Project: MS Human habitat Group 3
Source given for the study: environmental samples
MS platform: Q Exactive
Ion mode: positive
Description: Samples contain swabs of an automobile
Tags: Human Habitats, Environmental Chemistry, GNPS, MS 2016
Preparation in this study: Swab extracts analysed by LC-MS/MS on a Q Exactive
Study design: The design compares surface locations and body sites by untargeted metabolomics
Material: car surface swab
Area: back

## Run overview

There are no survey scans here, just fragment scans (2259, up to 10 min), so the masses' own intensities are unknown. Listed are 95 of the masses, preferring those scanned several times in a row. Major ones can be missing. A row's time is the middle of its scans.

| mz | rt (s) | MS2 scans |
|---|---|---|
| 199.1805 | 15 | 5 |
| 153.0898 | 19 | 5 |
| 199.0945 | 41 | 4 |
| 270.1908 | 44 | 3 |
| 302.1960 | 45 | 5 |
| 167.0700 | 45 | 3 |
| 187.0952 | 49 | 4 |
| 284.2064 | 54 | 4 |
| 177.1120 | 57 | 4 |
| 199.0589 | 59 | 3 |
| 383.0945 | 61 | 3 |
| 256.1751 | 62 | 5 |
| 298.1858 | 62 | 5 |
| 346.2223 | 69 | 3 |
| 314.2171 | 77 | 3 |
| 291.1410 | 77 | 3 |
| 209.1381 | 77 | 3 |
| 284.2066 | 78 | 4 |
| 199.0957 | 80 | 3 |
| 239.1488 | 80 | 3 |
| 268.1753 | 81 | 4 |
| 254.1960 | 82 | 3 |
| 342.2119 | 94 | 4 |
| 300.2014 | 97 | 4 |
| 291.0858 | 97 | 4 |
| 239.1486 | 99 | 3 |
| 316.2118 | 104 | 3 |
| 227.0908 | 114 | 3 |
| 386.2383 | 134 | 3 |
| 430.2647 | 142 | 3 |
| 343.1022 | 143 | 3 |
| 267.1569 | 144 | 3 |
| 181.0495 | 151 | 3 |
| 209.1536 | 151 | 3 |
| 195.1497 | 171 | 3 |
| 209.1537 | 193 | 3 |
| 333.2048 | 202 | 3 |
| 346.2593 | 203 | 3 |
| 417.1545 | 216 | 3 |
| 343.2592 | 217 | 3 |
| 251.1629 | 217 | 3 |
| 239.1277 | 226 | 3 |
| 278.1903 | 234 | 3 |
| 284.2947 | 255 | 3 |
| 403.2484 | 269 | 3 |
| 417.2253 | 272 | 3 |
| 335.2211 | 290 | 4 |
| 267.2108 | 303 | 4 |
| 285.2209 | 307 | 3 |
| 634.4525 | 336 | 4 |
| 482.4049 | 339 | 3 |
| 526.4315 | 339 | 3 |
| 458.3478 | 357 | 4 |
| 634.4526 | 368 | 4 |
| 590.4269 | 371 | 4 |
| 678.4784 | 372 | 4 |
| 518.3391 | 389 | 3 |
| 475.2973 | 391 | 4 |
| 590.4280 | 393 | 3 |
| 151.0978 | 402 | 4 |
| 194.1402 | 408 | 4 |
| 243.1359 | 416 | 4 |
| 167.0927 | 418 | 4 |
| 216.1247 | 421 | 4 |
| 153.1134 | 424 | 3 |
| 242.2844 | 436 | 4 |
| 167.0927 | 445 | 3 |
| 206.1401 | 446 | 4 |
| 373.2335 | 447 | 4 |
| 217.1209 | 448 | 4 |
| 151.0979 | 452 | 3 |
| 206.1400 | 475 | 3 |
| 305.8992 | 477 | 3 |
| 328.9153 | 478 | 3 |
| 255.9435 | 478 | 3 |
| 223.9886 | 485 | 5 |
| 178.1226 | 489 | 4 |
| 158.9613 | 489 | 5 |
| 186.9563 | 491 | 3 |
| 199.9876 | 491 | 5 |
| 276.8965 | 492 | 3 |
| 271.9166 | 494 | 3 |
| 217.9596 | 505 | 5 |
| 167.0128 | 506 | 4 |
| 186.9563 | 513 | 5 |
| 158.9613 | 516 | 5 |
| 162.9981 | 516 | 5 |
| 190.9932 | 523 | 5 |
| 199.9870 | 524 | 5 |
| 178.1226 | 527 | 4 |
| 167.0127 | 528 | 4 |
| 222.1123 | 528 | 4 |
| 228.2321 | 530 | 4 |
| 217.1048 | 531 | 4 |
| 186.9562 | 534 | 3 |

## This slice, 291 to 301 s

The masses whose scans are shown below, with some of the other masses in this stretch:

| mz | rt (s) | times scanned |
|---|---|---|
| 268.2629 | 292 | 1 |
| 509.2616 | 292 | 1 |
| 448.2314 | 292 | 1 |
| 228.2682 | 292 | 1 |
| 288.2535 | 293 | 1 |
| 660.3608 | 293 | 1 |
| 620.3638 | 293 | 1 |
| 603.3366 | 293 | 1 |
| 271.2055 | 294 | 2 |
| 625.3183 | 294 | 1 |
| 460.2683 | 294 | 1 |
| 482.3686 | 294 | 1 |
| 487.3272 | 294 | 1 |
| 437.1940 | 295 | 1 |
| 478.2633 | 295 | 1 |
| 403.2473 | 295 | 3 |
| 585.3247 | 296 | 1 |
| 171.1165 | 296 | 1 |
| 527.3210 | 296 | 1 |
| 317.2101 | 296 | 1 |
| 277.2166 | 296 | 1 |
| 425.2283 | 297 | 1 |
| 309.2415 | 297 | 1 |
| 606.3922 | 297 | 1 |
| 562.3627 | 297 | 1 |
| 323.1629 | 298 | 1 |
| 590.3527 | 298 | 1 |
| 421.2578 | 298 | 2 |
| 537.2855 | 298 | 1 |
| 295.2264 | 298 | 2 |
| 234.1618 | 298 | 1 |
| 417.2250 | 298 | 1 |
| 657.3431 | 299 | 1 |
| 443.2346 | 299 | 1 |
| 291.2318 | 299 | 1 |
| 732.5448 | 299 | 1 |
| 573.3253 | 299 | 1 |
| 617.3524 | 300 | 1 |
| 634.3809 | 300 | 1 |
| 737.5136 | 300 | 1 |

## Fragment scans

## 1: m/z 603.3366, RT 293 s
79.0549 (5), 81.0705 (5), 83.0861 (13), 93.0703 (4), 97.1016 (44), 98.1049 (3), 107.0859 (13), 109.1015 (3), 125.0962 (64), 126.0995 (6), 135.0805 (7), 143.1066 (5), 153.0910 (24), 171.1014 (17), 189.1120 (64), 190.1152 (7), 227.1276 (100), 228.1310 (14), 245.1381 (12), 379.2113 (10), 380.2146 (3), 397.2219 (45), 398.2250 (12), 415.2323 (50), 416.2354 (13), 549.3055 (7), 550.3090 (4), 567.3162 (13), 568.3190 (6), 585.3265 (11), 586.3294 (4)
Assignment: Tentative composition C30H51O12+.
Assigned peaks: 585.3265: C30H49O11+ loss of H2O | 567.3162: C30H47O10+ loss of 2 H2O | 549.3055: C30H45O9+ loss of 3 H2O | 415.2323: C21H35O8+ loss of C9H16O4 | 397.2219: C21H33O7+ | 379.2113: C21H31O6+ | 245.1381: C12H21O5+ | 227.1276: C12H19O4+ | 189.1120: C9H17O4+ | 171.1014: C9H15O3+ | 153.0910: C9H13O2+ | 143.1066: C8H15O2+ | 135.0805: C9H11O+ | 125.0962: C8H13O+ | 107.0859: C8H11+ | 97.1016: C7H13+ | 83.0861: C6H11+ | 81.0705: C6H9+ | 79.0549: C6H7+

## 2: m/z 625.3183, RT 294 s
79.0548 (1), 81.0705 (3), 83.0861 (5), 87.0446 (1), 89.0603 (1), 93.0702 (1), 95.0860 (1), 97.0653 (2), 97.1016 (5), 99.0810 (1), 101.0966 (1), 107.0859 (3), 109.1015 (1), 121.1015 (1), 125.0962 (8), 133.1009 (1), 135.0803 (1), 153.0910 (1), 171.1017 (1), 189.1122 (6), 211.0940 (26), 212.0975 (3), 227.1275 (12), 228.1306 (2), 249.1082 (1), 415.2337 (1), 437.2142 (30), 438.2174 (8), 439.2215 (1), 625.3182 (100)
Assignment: Tentative composition C30H50NaO12+.
Assigned peaks: 625.3182: precursor | 437.2142: C21H34NaO8+ loss of C9H16O4 | 415.2337: C21H35O8+ | 227.1275: C12H19O4+ | 211.0940: C9H16NaO4+ | 189.1122: C9H17O4+ | 171.1017: C9H15O3+ | 135.0803: C9H11O+ | 125.0962: C8H13O+ | 109.1015: C8H13+ | 107.0859: C8H11+ | 101.0966: C6H13O+ | 99.0810: C6H11O+ | 97.1016: C7H13+ | 97.0653: C6H9O+ | 93.0702: C7H9+ | 83.0861: C6H11+ | 81.0705: C6H9+

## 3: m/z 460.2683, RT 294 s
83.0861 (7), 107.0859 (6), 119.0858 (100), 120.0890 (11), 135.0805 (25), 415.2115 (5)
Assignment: Level 4: C25H35N5O2 | [M+Na]+.
Assigned peaks: 415.2115: C23H28N4NaO2+ loss of C2H7N | 135.0805: C9H11O+ | 119.0858: C9H11+ | 107.0859: C8H11+ | 83.0861: C6H11+

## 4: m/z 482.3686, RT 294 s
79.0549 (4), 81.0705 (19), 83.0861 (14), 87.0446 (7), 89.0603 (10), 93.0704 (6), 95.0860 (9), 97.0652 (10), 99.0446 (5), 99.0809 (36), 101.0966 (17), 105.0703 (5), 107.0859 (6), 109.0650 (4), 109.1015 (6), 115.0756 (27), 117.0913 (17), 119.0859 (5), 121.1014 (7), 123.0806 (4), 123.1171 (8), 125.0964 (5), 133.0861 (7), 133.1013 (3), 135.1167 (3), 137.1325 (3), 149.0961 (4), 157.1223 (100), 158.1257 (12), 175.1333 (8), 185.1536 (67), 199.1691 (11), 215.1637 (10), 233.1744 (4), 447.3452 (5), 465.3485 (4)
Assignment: C24H52NO8+; most likely C24H48O8 as [M+NH4]+. No structure assigned. A better scan would help confirm this.
Assigned peaks: 215.1637: C12H23O3+ | 199.1691: C12H23O2+ | 185.1536: C11H21O2+ | 175.1333: C9H19O3+ | 157.1223: C9H17O2+ | 149.0961: C10H13O+ | 125.0964: C8H13O+ | 123.1171: C9H15+ | 121.1014: C9H13+ | 119.0859: C9H11+ | 117.0913: C6H13O2+ | 115.0756: C6H11O2+ | 109.1015: C8H13+ | 109.0650: C7H9O+ | 107.0859: C8H11+ | 105.0703: C8H9+ | 101.0966: C6H13O+ | 99.0809: C6H11O+ | 99.0446: C5H7O2+ | 97.0652: C6H9O+ | 95.0860: C7H11+ | 93.0704: C7H9+ | 89.0603: C4H9O2+ | 87.0446: C4H7O2+ | 83.0861: C6H11+ | 81.0705: C6H9+ | 79.0549: C6H7+

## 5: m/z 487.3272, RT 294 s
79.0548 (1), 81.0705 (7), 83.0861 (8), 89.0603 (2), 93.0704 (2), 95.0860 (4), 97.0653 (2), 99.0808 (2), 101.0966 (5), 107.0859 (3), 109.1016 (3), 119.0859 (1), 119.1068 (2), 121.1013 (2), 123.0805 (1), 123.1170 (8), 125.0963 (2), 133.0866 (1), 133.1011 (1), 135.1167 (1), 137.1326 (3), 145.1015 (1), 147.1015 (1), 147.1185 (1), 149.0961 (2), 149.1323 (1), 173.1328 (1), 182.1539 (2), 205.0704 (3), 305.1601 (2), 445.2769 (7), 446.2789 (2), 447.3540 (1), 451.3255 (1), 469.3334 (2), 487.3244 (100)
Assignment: Appears at about the same time as scan 4, and together they fit one molecule, C24H48O8, as [M+NH4]+ there and [M+Na]+ here. That would make the ion C24H48NaO8+.
Assigned peaks: 487.3244: precursor | 451.3255: C23H47O8+ loss of CHNa | 445.2769: C21H42NaO8+ loss of C3H6 | 305.1601: C14H25O7+ | 205.0704: C8H13O6+ | 173.1328: C13H17+ | 149.1323: C11H17+ | 149.0961: C10H13O+ | 147.1015: C7H15O3+ | 145.1015: C11H13+ | 137.1326: C10H17+ | 135.1167: C10H15+ | 125.0963: C8H13O+ | 123.1170: C9H15+ | 123.0805: C8H11O+ | 121.1013: C9H13+ | 119.1068: C6H15O2+ | 119.0859: C9H11+ | 109.1016: C8H13+ | 107.0859: C8H11+ | 101.0966: C6H13O+ | 99.0808: C6H11O+ | 97.0653: C6H9O+ | 95.0860: C7H11+ | 93.0704: C7H9+ | 89.0603: C4H9O2+ | 83.0861: C6H11+ | 81.0705: C6H9+ | 79.0548: C6H7+

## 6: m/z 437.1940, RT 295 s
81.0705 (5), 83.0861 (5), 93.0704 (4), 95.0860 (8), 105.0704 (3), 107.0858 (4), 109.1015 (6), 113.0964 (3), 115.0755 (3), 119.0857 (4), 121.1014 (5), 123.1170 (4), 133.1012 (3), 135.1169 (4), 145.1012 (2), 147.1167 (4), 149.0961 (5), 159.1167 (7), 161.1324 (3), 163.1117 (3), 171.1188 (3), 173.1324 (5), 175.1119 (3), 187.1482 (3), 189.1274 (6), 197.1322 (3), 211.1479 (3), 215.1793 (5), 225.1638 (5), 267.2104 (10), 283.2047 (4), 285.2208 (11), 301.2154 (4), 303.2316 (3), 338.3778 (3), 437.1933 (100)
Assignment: C21H34KO7+; most likely C21H34O7 as [M+K]+. No structure assigned. A better scan would help confirm this.
Assigned peaks: 437.1933: precursor | 303.2316: C20H31O2+ loss of CH3KO5 | 301.2154: C20H29O2+ | 285.2208: C20H29O+ | 267.2104: C20H27+ | 225.1638: C17H21+ | 215.1793: C16H23+ | 211.1479: C16H19+ | 197.1322: C15H17+ | 189.1274: C13H17O+ | 187.1482: C14H19+ | 175.1119: C12H15O+ | 173.1324: C13H17+ | 163.1117: C11H15O+ | 161.1324: C12H17+ | 159.1167: C12H15+ | 149.0961: C10H13O+ | 147.1167: C11H15+ | 145.1012: C11H13+ | 135.1169: C10H15+ | 123.1170: C9H15+ | 121.1014: C9H13+ | 119.0857: C9H11+ | 115.0755: C6H11O2+ | 113.0964: C7H13O+ | 109.1015: C8H13+ | 107.0858: C8H11+ | 105.0704: C8H9+ | 95.0860: C7H11+ | 93.0704: C7H9+ | 83.0861: C6H11+ | 81.0705: C6H9+

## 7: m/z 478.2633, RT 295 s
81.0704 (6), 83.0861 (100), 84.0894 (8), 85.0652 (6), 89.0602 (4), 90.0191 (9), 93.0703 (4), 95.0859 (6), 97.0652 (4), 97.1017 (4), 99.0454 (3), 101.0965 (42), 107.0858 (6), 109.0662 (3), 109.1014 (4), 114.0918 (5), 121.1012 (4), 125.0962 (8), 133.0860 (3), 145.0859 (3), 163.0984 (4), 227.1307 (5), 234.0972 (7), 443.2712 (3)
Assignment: Fragments with one fitting formula: 114.0918 C6H12NO+, 107.0858 C8H11+, 101.0965 C6H13O+, 95.0859 C7H11+, 85.0652 C5H9O+, 83.0861 C6H11+, 81.0704 C6H9+. Candidate ion formulas, none certain: C22H40NO10+, score 0.44. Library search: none.

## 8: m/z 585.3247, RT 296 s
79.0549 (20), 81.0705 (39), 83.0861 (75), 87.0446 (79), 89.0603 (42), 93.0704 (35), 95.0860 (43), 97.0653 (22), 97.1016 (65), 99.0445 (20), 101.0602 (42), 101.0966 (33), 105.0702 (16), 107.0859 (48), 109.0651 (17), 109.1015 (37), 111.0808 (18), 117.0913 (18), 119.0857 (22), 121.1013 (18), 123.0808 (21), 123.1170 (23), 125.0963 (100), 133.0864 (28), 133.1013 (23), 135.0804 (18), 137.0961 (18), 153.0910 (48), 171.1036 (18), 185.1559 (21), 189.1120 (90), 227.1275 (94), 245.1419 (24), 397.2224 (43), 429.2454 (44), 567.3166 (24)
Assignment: Tentative composition C30H49O11+. This ion alone may not settle the call.
Assigned peaks: 567.3166: C30H47O10+ loss of H2O | 397.2224: C21H33O7+ loss of C9H16O4 | 227.1275: C12H19O4+ | 189.1120: C9H17O4+ | 153.0910: C9H13O2+ | 137.0961: C9H13O+ | 135.0804: C9H11O+ | 125.0963: C8H13O+ | 123.1170: C9H15+ | 123.0808: C8H11O+ | 121.1013: C9H13+ | 119.0857: C9H11+ | 117.0913: C6H13O2+ | 111.0808: C7H11O+ | 109.1015: C8H13+ | 109.0651: C7H9O+ | 107.0859: C8H11+ | 105.0702: C8H9+ | 101.0966: C6H13O+ | 101.0602: C5H9O2+ | 99.0445: C5H7O2+ | 97.1016: C7H13+ | 97.0653: C6H9O+ | 95.0860: C7H11+ | 93.0704: C7H9+ | 89.0603: C4H9O2+ | 87.0446: C4H7O2+ | 83.0861: C6H11+ | 81.0705: C6H9+ | 79.0549: C6H7+

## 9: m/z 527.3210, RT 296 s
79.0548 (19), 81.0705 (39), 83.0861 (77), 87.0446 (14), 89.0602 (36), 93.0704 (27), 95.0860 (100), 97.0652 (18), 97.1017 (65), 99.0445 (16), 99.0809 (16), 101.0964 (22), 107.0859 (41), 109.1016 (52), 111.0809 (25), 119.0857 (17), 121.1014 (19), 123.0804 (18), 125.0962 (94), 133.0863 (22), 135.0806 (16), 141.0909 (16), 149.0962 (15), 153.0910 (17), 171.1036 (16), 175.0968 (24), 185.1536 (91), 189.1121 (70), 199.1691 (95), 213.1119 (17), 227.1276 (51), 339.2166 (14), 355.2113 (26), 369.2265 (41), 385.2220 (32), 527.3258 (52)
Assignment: Candidate ion formulas, none certain: C28H47O9+, score 0.66. Under C28H47O9+: fragments: 385.2220 C20H33O7+, 369.2265 C20H33O6+, 355.2113 C19H31O6+, 339.2166 C19H31O5+, 227.1276 C12H19O4+, 213.1119 C11H17O4+, 199.1691 C12H23O2+, 189.1121 C9H17O4+, 185.1536 C11H21O2+, 175.0968 C8H15O4+, 153.0910 C9H13O2+, 149.0962 C10H13O+, 141.0909 C8H13O2+, 135.0806 C9H11O+, 125.0962 C8H13O+, 123.0804 C8H11O+, 121.1014 C9H13+, 119.0857 C9H11+, 111.0809 C7H11O+, 109.1016 C8H13+, 107.0859 C8H11+, 101.0964 C6H13O+, 99.0809 C6H11O+, 99.0445 C5H7O2+, 97.1017 C7H13+, 97.0652 C6H9O+, 95.0860 C7H11+, 93.0704 C7H9+, 89.0602 C4H9O2+, 87.0446 C4H7O2+, 83.0861 C6H11+, 81.0705 C6H9+, 79.0548 C6H7+. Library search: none.

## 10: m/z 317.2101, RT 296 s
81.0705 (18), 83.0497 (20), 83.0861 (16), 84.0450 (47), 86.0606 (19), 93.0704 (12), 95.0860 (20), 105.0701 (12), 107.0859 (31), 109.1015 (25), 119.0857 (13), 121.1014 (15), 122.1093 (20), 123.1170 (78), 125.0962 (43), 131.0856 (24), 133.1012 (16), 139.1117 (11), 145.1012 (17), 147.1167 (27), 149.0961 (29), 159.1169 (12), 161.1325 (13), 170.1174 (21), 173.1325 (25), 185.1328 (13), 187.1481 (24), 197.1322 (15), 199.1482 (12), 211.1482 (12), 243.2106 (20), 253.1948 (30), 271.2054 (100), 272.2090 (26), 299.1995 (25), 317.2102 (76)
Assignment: The ion is C20H29O3+.
Assigned peaks: 317.2102: precursor | 299.1995: C20H27O2+ loss of H2O | 271.2054: C19H27O+ loss of CH2O2 | 253.1948: C19H25+ loss of CH2O2 + H2O | 243.2106: C18H27+ loss of C2H2O3 | 211.1482: C16H19+ loss of C4H10O3 | 199.1482: C15H19+ loss of C5H10O3 | 197.1322: C15H17+ loss of C5H12O3 | 187.1481: C14H19+ loss of C6H10O3 | 185.1328: C14H17+ loss of C6H12O3 | 173.1325: C13H17+ loss of C7H12O3 | 161.1325: C12H17+ loss of C8H12O3 | 159.1169: C12H15+ loss of C8H14O3 | 149.0961: C10H13O+ loss of C10H16O2 | 147.1167: C11H15+ loss of C9H14O3 | 145.1012: C11H13+ loss of C9H16O3 | 139.1117: C9H15O+ loss of C11H14O2 | 131.0856: C10H11+ loss of C10H18O3 | 125.0962: C8H13O+ loss of C12H16O2 | 123.1170: C9H15+ loss of C11H14O3 | 121.1014: C9H13+ loss of C11H16O3 | 119.0857: C9H11+ loss of C11H18O3 | 109.1015: C8H13+ | 107.0859: C8H11+ | 105.0701: C8H9+ | 95.0860: C7H11+ | 93.0704: C7H9+ | 83.0861: C6H11+ | 83.0497: C5H7O+ | 81.0705: C6H9+

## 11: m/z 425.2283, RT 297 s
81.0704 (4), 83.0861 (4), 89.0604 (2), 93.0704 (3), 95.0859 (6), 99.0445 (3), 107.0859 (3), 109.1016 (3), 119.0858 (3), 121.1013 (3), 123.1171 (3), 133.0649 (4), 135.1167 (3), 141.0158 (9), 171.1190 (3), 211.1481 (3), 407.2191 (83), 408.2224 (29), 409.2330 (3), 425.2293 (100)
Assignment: Tentative composition C24H34NaO5+. This ion alone may not settle the call.
Assigned peaks: 425.2293: precursor | 407.2191: C24H32NaO4+ loss of H2O | 141.0158: C4H6NaO4+ | 133.0649: C9H9O+ | 99.0445: C5H7O2+ | 95.0859: C7H11+ | 83.0861: C6H11+ | 81.0704: C6H9+

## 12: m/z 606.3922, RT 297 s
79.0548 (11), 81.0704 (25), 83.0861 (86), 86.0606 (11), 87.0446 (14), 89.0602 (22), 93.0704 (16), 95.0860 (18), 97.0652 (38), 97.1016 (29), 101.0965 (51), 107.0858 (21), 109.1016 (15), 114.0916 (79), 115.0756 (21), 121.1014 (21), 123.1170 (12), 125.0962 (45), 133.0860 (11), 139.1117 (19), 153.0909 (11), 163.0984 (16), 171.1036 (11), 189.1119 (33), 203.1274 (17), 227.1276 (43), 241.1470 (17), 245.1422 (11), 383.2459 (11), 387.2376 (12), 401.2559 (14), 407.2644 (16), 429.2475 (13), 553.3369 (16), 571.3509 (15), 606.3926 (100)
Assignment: Fragments with one fitting formula: 123.1170 C9H15+, 121.1014 C9H13+, 114.0916 C6H12NO+, 109.1016 C8H13+, 107.0858 C8H11+, 101.0965 C6H13O+, 97.1016 C7H13+, 97.0652 C6H9O+, 95.0860 C7H11+, 93.0704 C7H9+, 89.0602 C4H9O2+, 87.0446 C4H7O2+, 86.0606 C4H8NO+, 83.0861 C6H11+, 81.0704 C6H9+, 79.0548 C6H7+. Often a marker: 89.0602 (polyethylene glycol unit); isomers are possible. No formula scored well. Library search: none.

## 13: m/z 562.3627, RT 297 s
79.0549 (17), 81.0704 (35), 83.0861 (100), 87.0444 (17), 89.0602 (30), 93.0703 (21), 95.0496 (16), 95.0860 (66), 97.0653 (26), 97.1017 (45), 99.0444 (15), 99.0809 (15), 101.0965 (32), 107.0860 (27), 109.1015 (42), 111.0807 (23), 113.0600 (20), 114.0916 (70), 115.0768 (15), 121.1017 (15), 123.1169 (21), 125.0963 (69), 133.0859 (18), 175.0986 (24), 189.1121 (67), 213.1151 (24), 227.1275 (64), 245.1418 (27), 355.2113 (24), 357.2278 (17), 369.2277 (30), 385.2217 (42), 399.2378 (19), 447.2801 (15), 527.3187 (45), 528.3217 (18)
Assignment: Fragments with one fitting formula: 123.1169 C9H15+, 121.1017 C9H13+, 114.0916 C6H12NO+, 113.0600 C6H9O2+, 111.0807 C7H11O+, 109.1015 C8H13+, 107.0860 C8H11+, 101.0965 C6H13O+, 99.0809 C6H11O+, 99.0444 C5H7O2+, 97.1017 C7H13+, 97.0653 C6H9O+, 95.0860 C7H11+, 95.0496 C6H7O+, 93.0703 C7H9+, 89.0602 C4H9O2+, 87.0444 C4H7O2+, 83.0861 C6H11+, 81.0704 C6H9+, 79.0549 C6H7+. Often a marker: 89.0602 (polyethylene glycol unit); isomers are possible. No formula scored well. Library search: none.

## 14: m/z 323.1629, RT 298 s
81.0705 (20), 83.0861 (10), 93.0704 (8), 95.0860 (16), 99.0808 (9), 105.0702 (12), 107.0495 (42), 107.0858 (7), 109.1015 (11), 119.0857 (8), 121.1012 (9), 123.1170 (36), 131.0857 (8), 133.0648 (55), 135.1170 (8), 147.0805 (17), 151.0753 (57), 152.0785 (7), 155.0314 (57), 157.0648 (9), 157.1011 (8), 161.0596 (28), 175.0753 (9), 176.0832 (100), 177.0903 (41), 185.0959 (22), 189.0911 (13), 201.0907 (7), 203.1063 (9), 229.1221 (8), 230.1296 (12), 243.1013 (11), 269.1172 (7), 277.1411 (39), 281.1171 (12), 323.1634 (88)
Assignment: Losses from the precursor: C3H6 to 281.1171. Fragments with one fitting formula: 157.1011 C12H13+, 135.1170 C10H15+, 131.0857 C10H11+, 123.1170 C9H15+, 121.1012 C9H13+, 119.0857 C9H11+, 109.1015 C8H13+, 107.0858 C8H11+, 107.0495 C7H7O+, 105.0702 C8H9+, 99.0808 C6H11O+, 95.0860 C7H11+, 93.0704 C7H9+, 83.0861 C6H11+, 81.0705 C6H9+. No formula scored well. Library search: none.

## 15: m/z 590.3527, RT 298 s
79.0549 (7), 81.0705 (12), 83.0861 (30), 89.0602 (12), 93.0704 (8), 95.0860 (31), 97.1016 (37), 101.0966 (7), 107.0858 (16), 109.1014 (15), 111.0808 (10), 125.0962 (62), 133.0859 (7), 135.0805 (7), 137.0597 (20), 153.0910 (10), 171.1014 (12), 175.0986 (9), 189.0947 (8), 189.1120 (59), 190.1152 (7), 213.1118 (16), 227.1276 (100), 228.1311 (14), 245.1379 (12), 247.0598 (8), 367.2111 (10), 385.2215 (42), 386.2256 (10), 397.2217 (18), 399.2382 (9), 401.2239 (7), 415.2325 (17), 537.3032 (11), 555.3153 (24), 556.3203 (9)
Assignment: Tentative composition C29H52NO11+.
Assigned peaks: 555.3153: C29H47O10+ loss of H2O + NH3 | 537.3032: C29H45O9+ loss of 2 H2O + NH3 | 415.2325: C21H35O8+ loss of C8H17NO3 | 399.2382: C21H35O7+ loss of C8H17NO4 | 397.2217: C21H33O7+ loss of C8H19NO4 | 385.2215: C20H33O7+ | 367.2111: C20H31O6+ | 247.0598: C13H11O5+ | 245.1379: C12H21O5+ | 227.1276: C12H19O4+ | 213.1118: C11H17O4+ | 189.1120: C9H17O4+ | 171.1014: C9H15O3+ | 153.0910: C9H13O2+ | 137.0597: C8H9O2+ | 135.0805: C9H11O+ | 125.0962: C8H13O+ | 111.0808: C7H11O+ | 109.1014: C8H13+ | 107.0858: C8H11+ | 101.0966: C6H13O+ | 97.1016: C7H13+ | 95.0860: C7H11+ | 93.0704: C7H9+ | 89.0602: C4H9O2+ | 83.0861: C6H11+ | 81.0705: C6H9+ | 79.0549: C6H7+

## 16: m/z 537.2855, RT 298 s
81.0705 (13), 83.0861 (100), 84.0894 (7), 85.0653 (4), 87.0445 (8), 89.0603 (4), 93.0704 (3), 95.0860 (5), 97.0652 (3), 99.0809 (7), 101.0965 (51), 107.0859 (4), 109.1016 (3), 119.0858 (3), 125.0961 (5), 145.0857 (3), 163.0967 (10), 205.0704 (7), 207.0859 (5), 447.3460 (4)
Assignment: Candidate ion formulas, none certain: C32H41O7+, score 0.55. Under C32H41O7+: assigned ions: 207.0859 C8H15O6+, 205.0704 C8H13O6+, 163.0967 C7H15O4+, 125.0961 C8H13O+, 107.0859 C8H11+, 101.0965 C6H13O+, 99.0809 C6H11O+, 95.0860 C7H11+, 87.0445 C4H7O2+, 83.0861 C6H11+, 81.0705 C6H9+. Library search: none.

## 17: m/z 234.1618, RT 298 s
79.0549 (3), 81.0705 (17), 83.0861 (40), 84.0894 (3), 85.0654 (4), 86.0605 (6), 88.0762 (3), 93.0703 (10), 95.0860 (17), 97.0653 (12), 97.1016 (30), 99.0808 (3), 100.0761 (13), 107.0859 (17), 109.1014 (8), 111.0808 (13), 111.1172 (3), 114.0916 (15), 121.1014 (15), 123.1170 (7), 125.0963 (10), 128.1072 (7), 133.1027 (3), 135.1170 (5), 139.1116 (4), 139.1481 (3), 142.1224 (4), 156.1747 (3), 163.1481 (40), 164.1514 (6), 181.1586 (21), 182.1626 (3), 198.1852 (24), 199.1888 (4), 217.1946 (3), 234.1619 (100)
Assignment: Losses from the precursor: HCl to 198.1852. Fragments with one fitting formula: 163.1481 C12H19+, 156.1747 C10H22N+, 139.1481 C10H19+, 135.1170 C10H15+, 123.1170 C9H15+, 121.1014 C9H13+, 114.0916 C6H12NO+, 111.1172 C8H15+, 111.0808 C7H11O+, 109.1014 C8H13+, 107.0859 C8H11+, 100.0761 C5H10NO+, 99.0808 C6H11O+, 97.1016 C7H13+, 97.0653 C6H9O+, 95.0860 C7H11+, 93.0703 C7H9+, 88.0762 C4H10NO+, 86.0605 C4H8NO+, 85.0654 C5H9O+, 83.0861 C6H11+, 81.0705 C6H9+, 79.0549 C6H7+. No formula scored well. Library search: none.

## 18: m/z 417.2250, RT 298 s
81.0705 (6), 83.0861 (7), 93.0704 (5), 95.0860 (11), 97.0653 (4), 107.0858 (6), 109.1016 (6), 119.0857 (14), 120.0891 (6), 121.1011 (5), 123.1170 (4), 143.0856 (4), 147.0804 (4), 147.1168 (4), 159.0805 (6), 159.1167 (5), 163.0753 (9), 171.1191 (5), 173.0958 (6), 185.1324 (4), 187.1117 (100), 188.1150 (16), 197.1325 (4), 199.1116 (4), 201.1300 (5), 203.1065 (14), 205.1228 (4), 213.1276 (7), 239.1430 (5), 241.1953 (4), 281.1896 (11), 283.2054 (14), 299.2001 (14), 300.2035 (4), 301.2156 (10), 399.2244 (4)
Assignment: Fragments with one fitting formula: 119.0857 C9H11+, 109.1016 C8H13+, 107.0858 C8H11+, 95.0860 C7H11+, 83.0861 C6H11+, 81.0705 C6H9+. No formula scored well. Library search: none.

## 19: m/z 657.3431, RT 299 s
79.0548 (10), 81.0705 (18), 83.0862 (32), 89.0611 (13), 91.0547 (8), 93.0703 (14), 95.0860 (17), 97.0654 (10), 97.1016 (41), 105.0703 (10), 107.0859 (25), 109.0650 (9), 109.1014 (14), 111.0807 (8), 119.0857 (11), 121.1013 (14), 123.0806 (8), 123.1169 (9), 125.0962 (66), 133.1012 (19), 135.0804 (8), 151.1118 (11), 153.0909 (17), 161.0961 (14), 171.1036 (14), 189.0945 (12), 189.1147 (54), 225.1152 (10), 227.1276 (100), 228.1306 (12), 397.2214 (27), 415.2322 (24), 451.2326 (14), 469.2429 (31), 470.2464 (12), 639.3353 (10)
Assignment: Losses from the precursor: H2O to 639.3353. Fragments with one fitting formula: 123.1169 C9H15+, 121.1013 C9H13+, 119.0857 C9H11+, 109.1014 C8H13+, 107.0859 C8H11+, 105.0703 C8H9+, 97.1016 C7H13+, 97.0654 C6H9O+, 95.0860 C7H11+, 93.0703 C7H9+, 91.0547 C7H7+, 83.0862 C6H11+, 81.0705 C6H9+, 79.0548 C6H7+. Candidate ion formulas, none certain: C41H45N4O4+, score 0.12. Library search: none.

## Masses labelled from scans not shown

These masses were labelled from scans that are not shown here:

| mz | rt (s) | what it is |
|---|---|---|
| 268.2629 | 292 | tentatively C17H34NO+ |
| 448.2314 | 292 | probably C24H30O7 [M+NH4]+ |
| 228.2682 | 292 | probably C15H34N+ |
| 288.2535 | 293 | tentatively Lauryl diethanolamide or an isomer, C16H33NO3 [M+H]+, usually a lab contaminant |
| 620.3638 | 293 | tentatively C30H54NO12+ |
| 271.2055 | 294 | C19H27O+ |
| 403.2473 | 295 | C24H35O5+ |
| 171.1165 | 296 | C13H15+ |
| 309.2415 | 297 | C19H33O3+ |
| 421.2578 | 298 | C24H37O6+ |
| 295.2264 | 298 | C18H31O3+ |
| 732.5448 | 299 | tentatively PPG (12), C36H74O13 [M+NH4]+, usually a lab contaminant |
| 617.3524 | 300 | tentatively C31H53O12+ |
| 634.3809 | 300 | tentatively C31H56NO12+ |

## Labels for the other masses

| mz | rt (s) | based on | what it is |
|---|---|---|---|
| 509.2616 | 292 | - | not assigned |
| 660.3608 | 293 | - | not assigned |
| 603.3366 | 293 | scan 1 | tentatively C30H51O12+ |
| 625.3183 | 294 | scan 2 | tentatively C30H50NaO12+ |
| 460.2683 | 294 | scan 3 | probably C25H35N5O2 [M+Na]+ |
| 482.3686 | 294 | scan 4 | probably C24H48O8 [M+NH4]+ |
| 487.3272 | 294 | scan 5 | tentatively C24H48NaO8+ |
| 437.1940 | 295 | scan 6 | probably C21H34O7 [M+K]+ |
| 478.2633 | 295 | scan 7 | not assigned |
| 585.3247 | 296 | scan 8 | tentatively C30H49O11+ |
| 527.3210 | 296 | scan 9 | not assigned |
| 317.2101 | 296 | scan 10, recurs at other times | C20H29O3+ (perhaps background, or a peak's tail) |
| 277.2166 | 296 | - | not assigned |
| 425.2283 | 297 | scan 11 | tentatively C24H34NaO5+ |
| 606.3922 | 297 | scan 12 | not assigned |
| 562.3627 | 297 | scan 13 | not assigned |
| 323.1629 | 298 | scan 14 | not assigned |
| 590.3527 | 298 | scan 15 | tentatively C29H52NO11+ |
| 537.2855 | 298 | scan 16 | not assigned |
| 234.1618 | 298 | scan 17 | not assigned |
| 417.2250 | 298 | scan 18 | not assigned |
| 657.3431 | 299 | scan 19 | not assigned |
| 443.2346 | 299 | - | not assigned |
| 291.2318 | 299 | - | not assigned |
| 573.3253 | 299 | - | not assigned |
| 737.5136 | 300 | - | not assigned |